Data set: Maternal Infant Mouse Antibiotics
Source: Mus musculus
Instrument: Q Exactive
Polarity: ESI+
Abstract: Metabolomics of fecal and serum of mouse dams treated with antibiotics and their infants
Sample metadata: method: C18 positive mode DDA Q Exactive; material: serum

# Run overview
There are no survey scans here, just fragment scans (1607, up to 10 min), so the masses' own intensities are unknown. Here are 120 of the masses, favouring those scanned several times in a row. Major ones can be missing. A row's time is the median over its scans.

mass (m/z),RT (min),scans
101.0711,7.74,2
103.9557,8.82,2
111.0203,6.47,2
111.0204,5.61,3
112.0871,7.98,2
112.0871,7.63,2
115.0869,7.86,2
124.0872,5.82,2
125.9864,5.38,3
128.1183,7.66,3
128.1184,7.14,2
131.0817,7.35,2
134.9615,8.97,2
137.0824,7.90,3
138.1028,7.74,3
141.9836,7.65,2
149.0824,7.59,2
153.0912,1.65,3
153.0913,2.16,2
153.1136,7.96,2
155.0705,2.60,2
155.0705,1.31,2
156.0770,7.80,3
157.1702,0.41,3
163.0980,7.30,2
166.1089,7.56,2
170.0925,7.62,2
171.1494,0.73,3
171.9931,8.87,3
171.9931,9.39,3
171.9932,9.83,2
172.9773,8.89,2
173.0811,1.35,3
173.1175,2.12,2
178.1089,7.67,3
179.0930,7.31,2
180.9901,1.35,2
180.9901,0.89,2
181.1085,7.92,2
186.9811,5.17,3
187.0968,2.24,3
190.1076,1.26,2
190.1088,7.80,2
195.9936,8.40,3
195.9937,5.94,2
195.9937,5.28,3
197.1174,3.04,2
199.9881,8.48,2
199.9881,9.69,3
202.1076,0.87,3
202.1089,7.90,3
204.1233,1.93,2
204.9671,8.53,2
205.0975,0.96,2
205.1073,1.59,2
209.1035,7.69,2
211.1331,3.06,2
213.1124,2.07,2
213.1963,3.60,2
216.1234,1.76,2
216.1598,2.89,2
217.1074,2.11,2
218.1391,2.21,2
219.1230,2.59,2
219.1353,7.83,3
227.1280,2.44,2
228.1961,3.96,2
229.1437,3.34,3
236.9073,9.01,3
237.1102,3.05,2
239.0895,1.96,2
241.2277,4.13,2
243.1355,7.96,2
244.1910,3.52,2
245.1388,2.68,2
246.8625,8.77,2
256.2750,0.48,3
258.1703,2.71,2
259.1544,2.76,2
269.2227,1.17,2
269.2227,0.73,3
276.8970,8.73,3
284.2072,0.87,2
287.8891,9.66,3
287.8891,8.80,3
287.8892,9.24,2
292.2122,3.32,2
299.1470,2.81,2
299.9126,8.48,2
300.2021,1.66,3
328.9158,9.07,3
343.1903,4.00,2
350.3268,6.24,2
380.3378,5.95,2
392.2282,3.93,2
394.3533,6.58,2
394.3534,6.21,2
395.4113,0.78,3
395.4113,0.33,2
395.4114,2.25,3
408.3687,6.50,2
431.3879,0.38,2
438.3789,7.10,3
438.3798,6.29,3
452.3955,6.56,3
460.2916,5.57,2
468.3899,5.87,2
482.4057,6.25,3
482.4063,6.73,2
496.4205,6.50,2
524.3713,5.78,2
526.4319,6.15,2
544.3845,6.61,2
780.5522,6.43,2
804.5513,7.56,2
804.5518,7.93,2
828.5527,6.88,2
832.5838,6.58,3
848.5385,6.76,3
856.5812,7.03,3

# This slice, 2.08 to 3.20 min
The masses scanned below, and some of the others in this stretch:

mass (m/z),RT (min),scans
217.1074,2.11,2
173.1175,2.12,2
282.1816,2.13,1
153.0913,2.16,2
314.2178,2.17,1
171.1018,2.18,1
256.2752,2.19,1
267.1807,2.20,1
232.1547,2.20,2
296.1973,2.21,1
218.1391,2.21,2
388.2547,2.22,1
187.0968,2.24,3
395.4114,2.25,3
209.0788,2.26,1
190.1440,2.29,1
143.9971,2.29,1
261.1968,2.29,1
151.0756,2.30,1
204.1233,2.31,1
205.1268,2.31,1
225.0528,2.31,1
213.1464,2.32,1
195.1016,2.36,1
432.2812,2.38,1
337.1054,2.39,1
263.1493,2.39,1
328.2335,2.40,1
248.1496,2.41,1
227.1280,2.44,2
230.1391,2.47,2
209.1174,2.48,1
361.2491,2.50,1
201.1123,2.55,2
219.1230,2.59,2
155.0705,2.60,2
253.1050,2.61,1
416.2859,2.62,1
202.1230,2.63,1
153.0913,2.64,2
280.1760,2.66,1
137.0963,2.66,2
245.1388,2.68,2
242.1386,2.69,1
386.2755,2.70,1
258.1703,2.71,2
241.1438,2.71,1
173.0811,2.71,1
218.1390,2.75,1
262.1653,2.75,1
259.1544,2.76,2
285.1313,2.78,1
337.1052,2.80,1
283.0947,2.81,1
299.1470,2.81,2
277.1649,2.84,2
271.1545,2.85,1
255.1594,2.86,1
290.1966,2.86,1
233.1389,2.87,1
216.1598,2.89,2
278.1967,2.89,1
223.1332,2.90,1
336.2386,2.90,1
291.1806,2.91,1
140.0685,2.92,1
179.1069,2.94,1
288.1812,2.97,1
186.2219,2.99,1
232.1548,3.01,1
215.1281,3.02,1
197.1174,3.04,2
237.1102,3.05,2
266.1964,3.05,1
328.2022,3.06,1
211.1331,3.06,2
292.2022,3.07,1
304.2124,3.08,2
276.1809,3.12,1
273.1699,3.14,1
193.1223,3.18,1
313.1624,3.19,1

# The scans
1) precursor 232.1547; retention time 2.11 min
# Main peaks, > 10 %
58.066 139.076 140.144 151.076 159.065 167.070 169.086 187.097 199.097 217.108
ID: Ion formula probably C11H22NO4+.
Annotated peaks: 139.076 = C8H11O2+ | 151.076 = C9H11O2+ | 159.065 = C7H11O4+ | 169.086 = C9H13O3+ | 187.097 = C9H15O4+

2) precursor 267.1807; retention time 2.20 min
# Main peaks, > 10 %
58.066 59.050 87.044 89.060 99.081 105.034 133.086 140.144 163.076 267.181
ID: Ion C12H27O6+, likely [M+H]+ of C12H26O6; structure open. Likely class: Organooxygen compounds.
Annotated peaks: 59.050 = C3H7O+ | 87.044 = C4H7O2+ | 89.060 = C4H9O2+ | 99.081 = C6H11O+ | 105.034 = C7H5O+ | 133.086 = C6H13O3+ | 267.181 = C12H27O6+ (precursor)
Candidates for C12H26O6 [M+H]+, with the chance of each: 2,5,8,11,14,17-Hexaoxaoctadecane, COCCOCCOCCOCCOCCOC: 0.09 | OCCCOCCCOCCOCCOCCO (in silico): 0.03 | other: 0.88

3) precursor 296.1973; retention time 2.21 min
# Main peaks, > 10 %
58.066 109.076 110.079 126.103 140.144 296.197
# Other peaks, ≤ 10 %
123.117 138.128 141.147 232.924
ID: Ion formula probably C15H26N3O3+.
Annotated peaks: 58.066 = C3H8N+ | 109.076 = C6H9N2+ | 123.117 = C9H15+ | 126.103 = C6H12N3+ | 138.128 = C9H16N+ | 140.144 = C9H18N+ | 296.197 = C15H26N3O3+ (precursor)

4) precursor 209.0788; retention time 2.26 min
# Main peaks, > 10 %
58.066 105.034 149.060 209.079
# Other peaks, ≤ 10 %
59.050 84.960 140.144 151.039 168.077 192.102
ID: The ion is C9H14NaO4+. Another ion of the same compound would help confirm this.
Annotated peaks: 59.050 = C3H7O+ | 105.034 = C7H5O+ | 149.060 = C9H9O2+ | 209.079 = C9H14NaO4+ (precursor)

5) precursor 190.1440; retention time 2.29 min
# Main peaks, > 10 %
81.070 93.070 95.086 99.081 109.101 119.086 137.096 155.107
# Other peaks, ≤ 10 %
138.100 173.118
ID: The ion is C9H20NO3+.
Annotated peaks: 81.070 = C6H9+ | 93.070 = C7H9+ | 95.086 = C7H11+ | 99.081 = C6H11O+ | 109.101 = C8H13+ | 119.086 = C9H11+ | 137.096 = C9H13O+ | 155.107 = C9H15O2+ | 173.118 = C9H17O3+

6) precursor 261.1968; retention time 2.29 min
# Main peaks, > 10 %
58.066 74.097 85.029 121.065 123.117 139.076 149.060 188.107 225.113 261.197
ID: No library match. No confident formula. Low-mass fragments fit 123.117 C9H15+, 121.065 C8H9O+, 74.097 C4H12N+.

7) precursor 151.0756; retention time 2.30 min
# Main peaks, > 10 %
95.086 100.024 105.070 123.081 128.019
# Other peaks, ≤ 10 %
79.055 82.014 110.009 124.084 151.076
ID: The ion is C9H11O2+.
Annotated peaks: 79.055 = C6H7+ | 95.086 = C7H11+ | 105.070 = C8H9+ | 123.081 = C8H11O+ | 151.076 = C9H11O2+ (precursor)

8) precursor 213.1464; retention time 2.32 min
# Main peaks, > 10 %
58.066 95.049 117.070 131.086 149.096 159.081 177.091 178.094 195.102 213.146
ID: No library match. No confident formula.

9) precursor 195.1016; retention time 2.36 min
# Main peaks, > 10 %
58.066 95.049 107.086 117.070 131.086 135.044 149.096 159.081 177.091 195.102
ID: The ion is C11H15O3+.
Annotated peaks: 95.049 = C6H7O+ | 107.086 = C8H11+ | 117.070 = C9H9+ | 131.086 = C10H11+ | 135.044 = C8H7O2+ | 149.096 = C10H13O+ | 159.081 = C11H11O+ | 177.091 = C11H13O2+ | 195.102 = C11H15O3+ (precursor)

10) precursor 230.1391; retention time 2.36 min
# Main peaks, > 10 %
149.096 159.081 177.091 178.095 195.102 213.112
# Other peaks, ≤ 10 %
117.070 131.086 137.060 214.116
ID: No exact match. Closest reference: Isolactarorufin, CC1(C)CC2C(C1)C(C)(O)C13CC1(COC3=O)C2O ([M+NH4]+ 284.1856), shifted by -54.0470 (-C4H6). So [M+NH4]+ of C11H16O4. The scaffold is a hypothesis.
Annotated peaks: 117.070 = C9H9+ | 131.086 = C10H11+ | 149.096 = C10H13O+ | 159.081 = C11H11O+ | 177.091 = C11H13O2+ | 195.102 = C11H15O3+ | 213.112 = C11H17O4+

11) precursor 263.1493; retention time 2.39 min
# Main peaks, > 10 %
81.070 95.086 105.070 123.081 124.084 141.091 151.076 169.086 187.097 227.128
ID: Ion C12H23O6+, likely [M+H]+ of C12H22O6; structure open.
Annotated peaks: 81.070 = C6H9+ | 95.086 = C7H11+ | 105.070 = C8H9+ | 123.081 = C8H11O+ | 141.091 = C8H13O2+ | 151.076 = C9H11O2+ | 169.086 = C9H13O3+ | 187.097 = C9H15O4+ | 227.128 = C12H19O4+

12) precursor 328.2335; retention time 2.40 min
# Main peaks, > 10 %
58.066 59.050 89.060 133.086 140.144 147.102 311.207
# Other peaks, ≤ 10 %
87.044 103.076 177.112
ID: The ion is C14H34NO7+. Likely class: Organooxygen compounds.
Annotated peaks: 59.050 = C3H7O+ | 87.044 = C4H7O2+ | 89.060 = C4H9O2+ | 103.076 = C5H11O2+ | 133.086 = C6H13O3+ | 147.102 = C7H15O3+ | 177.112 = C8H17O4+ | 311.207 = C14H31O7+

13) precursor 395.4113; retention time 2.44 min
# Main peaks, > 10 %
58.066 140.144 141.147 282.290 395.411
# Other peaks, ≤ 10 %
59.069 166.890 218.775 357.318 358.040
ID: Likely HALS: 61260-55-7, CC1(C)CC(NCCCCCCNC2CC(C)(C)NC(C)(C)C2)CC(C)(C)N1 or a close isomer (C24H50N4, [M+H]+).
Annotated peaks: 58.066 = C3H8N+ | 140.144 = C9H18N+ | 282.290 = C17H36N3+ | 395.411 = C24H51N4+ (precursor)
Candidates for C24H50N4 [M+H]+, with the chance of each: HALS: 61260-55-7, CC1(C)CC(NCCCCCCNC2CC(C)(C)NC(C)(C)C2)CC(C)(C)N1: 0.43 | CC1NC(C)(C)CC(NCCCCCCNC2CC(C)(C)NC(C)C2C)C1C: 0.03 | CCCCCC(N)N(C1CC(C)(C)NC(C)(C)C1)C1CC(C)(C)NC(C)(C)C1: 0.03 | other: 0.51

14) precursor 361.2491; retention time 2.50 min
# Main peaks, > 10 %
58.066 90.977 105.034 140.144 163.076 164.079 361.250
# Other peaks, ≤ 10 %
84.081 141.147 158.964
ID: Ion C21H33N2O3+, likely [M+H]+ of C21H32N2O3; structure open.
Annotated peaks: 58.066 = C3H8N+ | 84.081 = C5H10N+ | 105.034 = C7H5O+ | 140.144 = C9H18N+ | 163.076 = C10H11O2+ | 361.250 = C21H33N2O3+ (precursor)

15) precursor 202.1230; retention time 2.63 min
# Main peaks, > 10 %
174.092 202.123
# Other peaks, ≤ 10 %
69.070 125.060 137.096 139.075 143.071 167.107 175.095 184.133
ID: Ion formula probably C13H16NO+.
Annotated peaks: 69.070 = C5H9+ | 137.096 = C9H13O+ | 174.092 = C11H12NO+ | 202.123 = C13H16NO+ (precursor)

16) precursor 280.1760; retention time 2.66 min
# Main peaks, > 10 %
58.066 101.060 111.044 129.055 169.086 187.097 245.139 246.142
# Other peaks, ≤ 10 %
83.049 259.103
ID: Tentatively bis(2-hydroxypropyl) hexanedioate, CC(O)COC(=O)CCCCC(=O)OCC(C)O or a related isomer (C12H22O6, [M+NH4]+). Likely class: Fatty Acyls.
Annotated peaks: 83.049 = C5H7O+ | 101.060 = C5H9O2+ | 111.044 = C6H7O2+ | 129.055 = C6H9O3+ | 169.086 = C9H13O3+ | 187.097 = C9H15O4+ | 245.139 = C12H21O5+
Candidates for C12H22O6 [M+NH4]+, with the chance of each: bis(2-hydroxypropyl) hexanedioate, CC(O)COC(=O)CCCCC(=O)OCC(C)O: 0.39 | bis(1-hydroxypropan-2-yl) hexanedioate, CC(CO)OC(=O)CCCCC(=O)OC(C)CO: 0.07 | bis(3-hydroxypropyl) hexanedioate, O=C(CCCCC(=O)OCCCO)OCCCO: 0.04 | other: 0.50

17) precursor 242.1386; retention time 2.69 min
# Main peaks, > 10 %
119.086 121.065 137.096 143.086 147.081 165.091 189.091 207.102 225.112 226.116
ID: The ion is C12H20NO4+.
Annotated peaks: 119.086 = C9H11+ | 121.065 = C8H9O+ | 137.096 = C9H13O+ | 143.086 = C11H11+ | 147.081 = C10H11O+ | 165.091 = C10H13O2+ | 189.091 = C12H13O2+ | 207.102 = C12H15O3+ | 225.112 = C12H17O4+

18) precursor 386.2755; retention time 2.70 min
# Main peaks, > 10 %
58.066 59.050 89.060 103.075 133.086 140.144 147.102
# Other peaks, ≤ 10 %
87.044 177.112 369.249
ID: The ion is C17H40NO8+. Likely class: Organooxygen compounds.
Annotated peaks: 59.050 = C3H7O+ | 87.044 = C4H7O2+ | 89.060 = C4H9O2+ | 103.075 = C5H11O2+ | 133.086 = C6H13O3+ | 147.102 = C7H15O3+ | 177.112 = C8H17O4+ | 369.249 = C17H37O8+

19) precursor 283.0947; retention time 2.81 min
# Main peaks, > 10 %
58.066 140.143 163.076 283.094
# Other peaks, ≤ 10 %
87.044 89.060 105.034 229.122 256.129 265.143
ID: Ion formula probably C12H20KO5+. Another ion of the same compound would help confirm this.

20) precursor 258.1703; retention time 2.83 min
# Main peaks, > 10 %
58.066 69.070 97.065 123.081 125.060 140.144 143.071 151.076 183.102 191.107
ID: The ion is C13H24NO4+.
Annotated peaks: 69.070 = C5H9+ | 97.065 = C6H9O+ | 123.081 = C8H11O+ | 125.060 = C7H9O2+ | 143.071 = C7H11O3+ | 183.102 = C10H15O3+ | 191.107 = C12H15O2+

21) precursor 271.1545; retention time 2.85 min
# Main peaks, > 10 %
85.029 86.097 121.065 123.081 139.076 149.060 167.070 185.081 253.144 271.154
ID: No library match. No confident formula. Precursor loses H2O to 253.144. Low-mass fragments fit 167.070 C9H11O3+, 139.076 C8H11O2+, 123.081 C8H11O+, 121.065 C8H9O+, 86.097 C5H12N+, 85.029 C4H5O2+. Possible markers: 86.097 (leucine or isoleucine immonium).

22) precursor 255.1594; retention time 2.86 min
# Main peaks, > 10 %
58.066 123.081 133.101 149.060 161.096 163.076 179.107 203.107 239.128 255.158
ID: Ion C14H23O4+, likely [M+H]+ of C14H22O4; structure open.
Annotated peaks: 123.081 = C8H11O+ | 133.101 = C10H13+ | 161.096 = C11H13O+ | 179.107 = C11H15O2+ | 203.107 = C13H15O2+ | 239.128 = C13H19O4+ | 255.158 = C14H23O4+ (precursor)

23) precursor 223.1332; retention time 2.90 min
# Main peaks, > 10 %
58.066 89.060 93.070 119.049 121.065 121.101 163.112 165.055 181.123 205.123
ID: Ion C13H19O3+, likely [M+H]+ of C13H18O3; structure open.
Annotated peaks: 93.070 = C7H9+ | 119.049 = C8H7O+ | 121.065 = C8H9O+ | 121.101 = C9H13+ | 163.112 = C11H15O+ | 165.055 = C9H9O3+ | 181.123 = C11H17O2+ | 205.123 = C13H17O2+

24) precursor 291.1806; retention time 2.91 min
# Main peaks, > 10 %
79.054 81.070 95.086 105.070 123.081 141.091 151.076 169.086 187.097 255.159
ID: Ion C14H27O6+, likely [M+H]+ of C14H26O6; structure open.
Annotated peaks: 79.054 = C6H7+ | 81.070 = C6H9+ | 95.086 = C7H11+ | 105.070 = C8H9+ | 123.081 = C8H11O+ | 141.091 = C8H13O2+ | 151.076 = C9H11O2+ | 187.097 = C9H15O4+ | 255.159 = C14H23O4+

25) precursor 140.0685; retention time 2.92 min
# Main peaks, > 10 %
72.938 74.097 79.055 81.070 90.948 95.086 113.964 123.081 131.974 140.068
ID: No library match. No confident formula.

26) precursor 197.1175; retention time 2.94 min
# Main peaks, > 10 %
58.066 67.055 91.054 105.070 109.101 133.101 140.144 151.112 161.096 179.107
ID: The ion is C11H17O3+.
Annotated peaks: 67.055 = C5H7+ | 91.054 = C7H7+ | 105.070 = C8H9+ | 109.101 = C8H13+ | 133.101 = C10H13+ | 151.112 = C10H15O+ | 161.096 = C11H13O+ | 179.107 = C11H15O2+

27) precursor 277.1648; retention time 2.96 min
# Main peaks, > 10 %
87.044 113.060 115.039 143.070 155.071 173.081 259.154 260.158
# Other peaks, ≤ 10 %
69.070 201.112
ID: Ion C13H25O6+, likely [M+H]+ of C13H24O6; structure open. Likely class: Fatty Acyls.
Annotated peaks: 69.070 = C5H9+ | 87.044 = C4H7O2+ | 113.060 = C6H9O2+ | 115.039 = C5H7O3+ | 143.070 = C7H11O3+ | 173.081 = C8H13O4+ | 201.112 = C10H17O4+ | 259.154 = C13H23O5+

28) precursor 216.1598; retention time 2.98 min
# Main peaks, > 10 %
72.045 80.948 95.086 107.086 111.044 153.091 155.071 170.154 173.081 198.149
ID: Ion C11H22NO3+, likely [M+H]+ of C11H21NO3; structure open.
Annotated peaks: 72.045 = C3H6NO+ | 95.086 = C7H11+ | 107.086 = C8H11+ | 111.044 = C6H7O2+ | 153.091 = C9H13O2+ | 170.154 = C10H20NO+ | 198.149 = C11H20NO2+
Candidates for C11H21NO3 [M+H]+, with the chance of each: CN(C)C(=O)CCCCCCCC(=O)O (in silico): 0.19 | Ala-C8:0, CCCCCCCC(=O)NC(C)C(=O)O: 0.03 | other: 0.78

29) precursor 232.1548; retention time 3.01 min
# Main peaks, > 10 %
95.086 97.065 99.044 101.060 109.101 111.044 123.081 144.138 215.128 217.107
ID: The ion is C11H22NO4+.
Annotated peaks: 95.086 = C7H11+ | 97.065 = C6H9O+ | 99.044 = C5H7O2+ | 101.060 = C5H9O2+ | 109.101 = C8H13+ | 111.044 = C6H7O2+ | 123.081 = C8H11O+ | 215.128 = C11H19O4+

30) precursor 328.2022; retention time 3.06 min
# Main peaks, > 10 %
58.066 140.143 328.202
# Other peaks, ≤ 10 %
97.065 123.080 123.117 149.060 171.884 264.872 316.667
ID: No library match. No confident formula. Low-mass fragments fit 140.143 C9H18N+, 123.117 C9H15+, 123.080 C8H11O+, 97.065 C6H9O+, 58.066 C3H8N+.

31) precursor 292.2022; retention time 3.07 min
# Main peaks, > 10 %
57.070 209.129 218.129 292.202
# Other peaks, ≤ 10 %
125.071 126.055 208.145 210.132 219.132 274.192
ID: Ion C16H26N3O2+, likely [M+H]+ of C16H25N3O2; structure open. Likely class: Organonitrogen compounds.
Annotated peaks: 57.070 = C4H9+ | 125.071 = C6H9N2O+ | 126.055 = C6H8NO2+ | 208.145 = C11H18N3O+ | 209.129 = C11H17N2O2+ | 218.129 = C12H16N3O+ | 274.192 = C16H24N3O+ | 292.202 = C16H26N3O2+ (precursor)

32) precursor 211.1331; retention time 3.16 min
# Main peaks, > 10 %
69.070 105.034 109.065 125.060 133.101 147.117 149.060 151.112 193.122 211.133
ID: The ion is C12H19O3+.
Annotated peaks: 69.070 = C5H9+ | 105.034 = C7H5O+ | 109.065 = C7H9O+ | 125.060 = C7H9O2+ | 133.101 = C10H13+ | 147.117 = C11H15+ | 149.060 = C9H9O2+ | 151.112 = C10H15O+ | 193.122 = C12H17O2+ | 211.133 = C12H19O3+ (precursor)

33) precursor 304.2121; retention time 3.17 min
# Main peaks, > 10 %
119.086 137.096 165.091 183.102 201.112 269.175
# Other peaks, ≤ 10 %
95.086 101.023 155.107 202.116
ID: Ion C15H30NO5+, likely [M+NH4]+ of C15H26O5; structure open.
Annotated peaks: 95.086 = C7H11+ | 101.023 = C4H5O3+ | 119.086 = C9H11+ | 137.096 = C9H13O+ | 155.107 = C9H15O2+ | 165.091 = C10H13O2+ | 201.112 = C10H17O4+ | 269.175 = C15H25O4+

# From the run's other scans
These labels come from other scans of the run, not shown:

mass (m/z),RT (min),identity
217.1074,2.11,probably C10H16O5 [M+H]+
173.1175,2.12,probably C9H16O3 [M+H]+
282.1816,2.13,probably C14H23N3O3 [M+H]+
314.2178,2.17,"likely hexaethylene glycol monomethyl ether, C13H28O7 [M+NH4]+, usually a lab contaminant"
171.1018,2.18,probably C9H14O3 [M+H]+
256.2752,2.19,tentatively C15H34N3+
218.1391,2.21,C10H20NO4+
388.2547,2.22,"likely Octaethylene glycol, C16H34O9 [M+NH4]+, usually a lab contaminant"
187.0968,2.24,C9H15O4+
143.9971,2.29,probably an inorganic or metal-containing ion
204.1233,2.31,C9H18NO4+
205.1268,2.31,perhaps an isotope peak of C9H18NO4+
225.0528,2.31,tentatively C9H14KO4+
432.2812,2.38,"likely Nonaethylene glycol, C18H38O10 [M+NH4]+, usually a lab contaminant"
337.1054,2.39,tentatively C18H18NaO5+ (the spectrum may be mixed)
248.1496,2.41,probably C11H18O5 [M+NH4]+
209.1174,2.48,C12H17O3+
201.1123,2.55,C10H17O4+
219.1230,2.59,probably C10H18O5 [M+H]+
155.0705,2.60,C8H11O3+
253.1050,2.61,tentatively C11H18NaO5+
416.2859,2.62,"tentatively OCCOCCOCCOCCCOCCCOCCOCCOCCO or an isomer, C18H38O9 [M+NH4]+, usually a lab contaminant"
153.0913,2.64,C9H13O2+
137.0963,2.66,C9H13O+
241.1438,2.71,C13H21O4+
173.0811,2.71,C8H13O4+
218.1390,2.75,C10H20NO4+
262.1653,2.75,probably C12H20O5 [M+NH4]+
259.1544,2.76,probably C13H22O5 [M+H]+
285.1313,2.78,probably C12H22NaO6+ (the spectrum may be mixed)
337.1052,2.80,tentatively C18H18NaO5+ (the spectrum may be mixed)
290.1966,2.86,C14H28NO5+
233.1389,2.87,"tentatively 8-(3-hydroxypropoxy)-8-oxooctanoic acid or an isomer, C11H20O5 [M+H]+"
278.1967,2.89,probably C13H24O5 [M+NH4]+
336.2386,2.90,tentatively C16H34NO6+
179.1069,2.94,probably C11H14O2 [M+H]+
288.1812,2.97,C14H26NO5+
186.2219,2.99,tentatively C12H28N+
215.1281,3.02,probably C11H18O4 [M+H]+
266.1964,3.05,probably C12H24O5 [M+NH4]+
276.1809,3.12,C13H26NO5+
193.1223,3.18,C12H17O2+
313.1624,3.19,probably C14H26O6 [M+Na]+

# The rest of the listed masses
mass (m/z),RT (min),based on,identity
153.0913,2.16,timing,probably [M+H-H2O]+ of the molecule that gives 171.1018 (C9H14O3)
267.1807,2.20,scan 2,probably C12H26O6 [M+H]+
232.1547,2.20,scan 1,tentatively C11H22NO4+
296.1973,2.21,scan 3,tentatively C15H26N3O3+
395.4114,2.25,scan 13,"likely HALS: 61260-55-7 or an isomer, C24H50N4 [M+H]+, usually a lab contaminant"
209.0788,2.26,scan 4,probably C9H14NaO4+
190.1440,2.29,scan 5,C9H20NO3+
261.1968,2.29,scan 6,unassigned
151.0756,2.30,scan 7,C9H11O2+
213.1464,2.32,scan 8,unassigned
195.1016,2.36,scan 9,C11H15O3+
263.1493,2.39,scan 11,probably C12H22O6 [M+H]+
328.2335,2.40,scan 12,C14H34NO7+
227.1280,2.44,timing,probably [M+H-2H2O]+ of the molecule that gives 263.1493 (C12H22O6)
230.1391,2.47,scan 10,probably C11H16O4 [M+NH4]+
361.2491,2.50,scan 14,probably C21H32N2O3 [M+H]+
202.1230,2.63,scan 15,tentatively C13H16NO+
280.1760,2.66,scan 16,"tentatively bis(2-hydroxypropyl) hexanedioate or an isomer, C12H22O6 [M+NH4]+, usually a lab contaminant"
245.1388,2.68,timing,"probably [M+H-H2O]+ of the molecule that gives 280.1760 (tentatively bis(2-hydroxypropyl) hexanedioate or an isomer), usually a lab contaminant"
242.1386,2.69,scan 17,C12H20NO4+
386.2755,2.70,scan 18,C17H40NO8+
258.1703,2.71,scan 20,C13H24NO4+
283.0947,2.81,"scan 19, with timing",probably [M+K]+ of the molecule that gives 262.1653 (C12H20O5)
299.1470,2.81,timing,probably [M+Na]+ of the molecule that gives 277.1649 (C13H24O6)
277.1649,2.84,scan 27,probably C13H24O6 [M+H]+
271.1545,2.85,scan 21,unassigned
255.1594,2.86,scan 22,probably C14H22O4 [M+H]+
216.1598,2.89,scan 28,probably C11H21NO3 [M+H]+
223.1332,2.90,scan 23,probably C13H18O3 [M+H]+
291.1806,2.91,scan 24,probably C14H26O6 [M+H]+
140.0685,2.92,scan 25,unassigned
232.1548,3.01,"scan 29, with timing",probably [M+NH4]+ of the molecule that gives 215.1281 (C11H18O4)
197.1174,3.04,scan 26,C11H17O3+
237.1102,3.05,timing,probably [M+Na]+ of the molecule that gives 215.1281 (C11H18O4)
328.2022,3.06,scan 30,unassigned
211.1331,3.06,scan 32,C12H19O3+
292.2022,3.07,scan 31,probably C16H25N3O2 [M+H]+
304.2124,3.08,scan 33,probably C15H26O5 [M+NH4]+
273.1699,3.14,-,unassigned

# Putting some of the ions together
- At 2.18 min, 2 masses probably come from one molecule, C9H14O3: 171.1018 [M+H]+ and 153.0913 [M+H-H2O]+.
- At 2.39 min, 2 masses probably come from one molecule, C12H22O6: 263.1493 [M+H]+ and 227.1280 [M+H-2H2O]+.
- At 2.66 min, 2 masses probably come from one molecule, tentatively bis(2-hydroxypropyl) hexanedioate or an isomer (C12H22O6), usually a lab contaminant: 280.1760 [M+NH4]+ and 245.1388 [M+H-H2O]+.
- At 2.75 min, 2 masses probably come from one molecule, C12H20O5: 262.1653 [M+NH4]+ and 283.0947 [M+K]+.
- At 2.84 min, 2 masses probably come from one molecule, C13H24O6: 277.1649 [M+H]+ and 299.1470 [M+Na]+.
- At 3.02 min, 3 masses probably come from one molecule, C11H18O4: 215.1281 [M+H]+, 237.1102 [M+Na]+ and 232.1548 [M+NH4]+.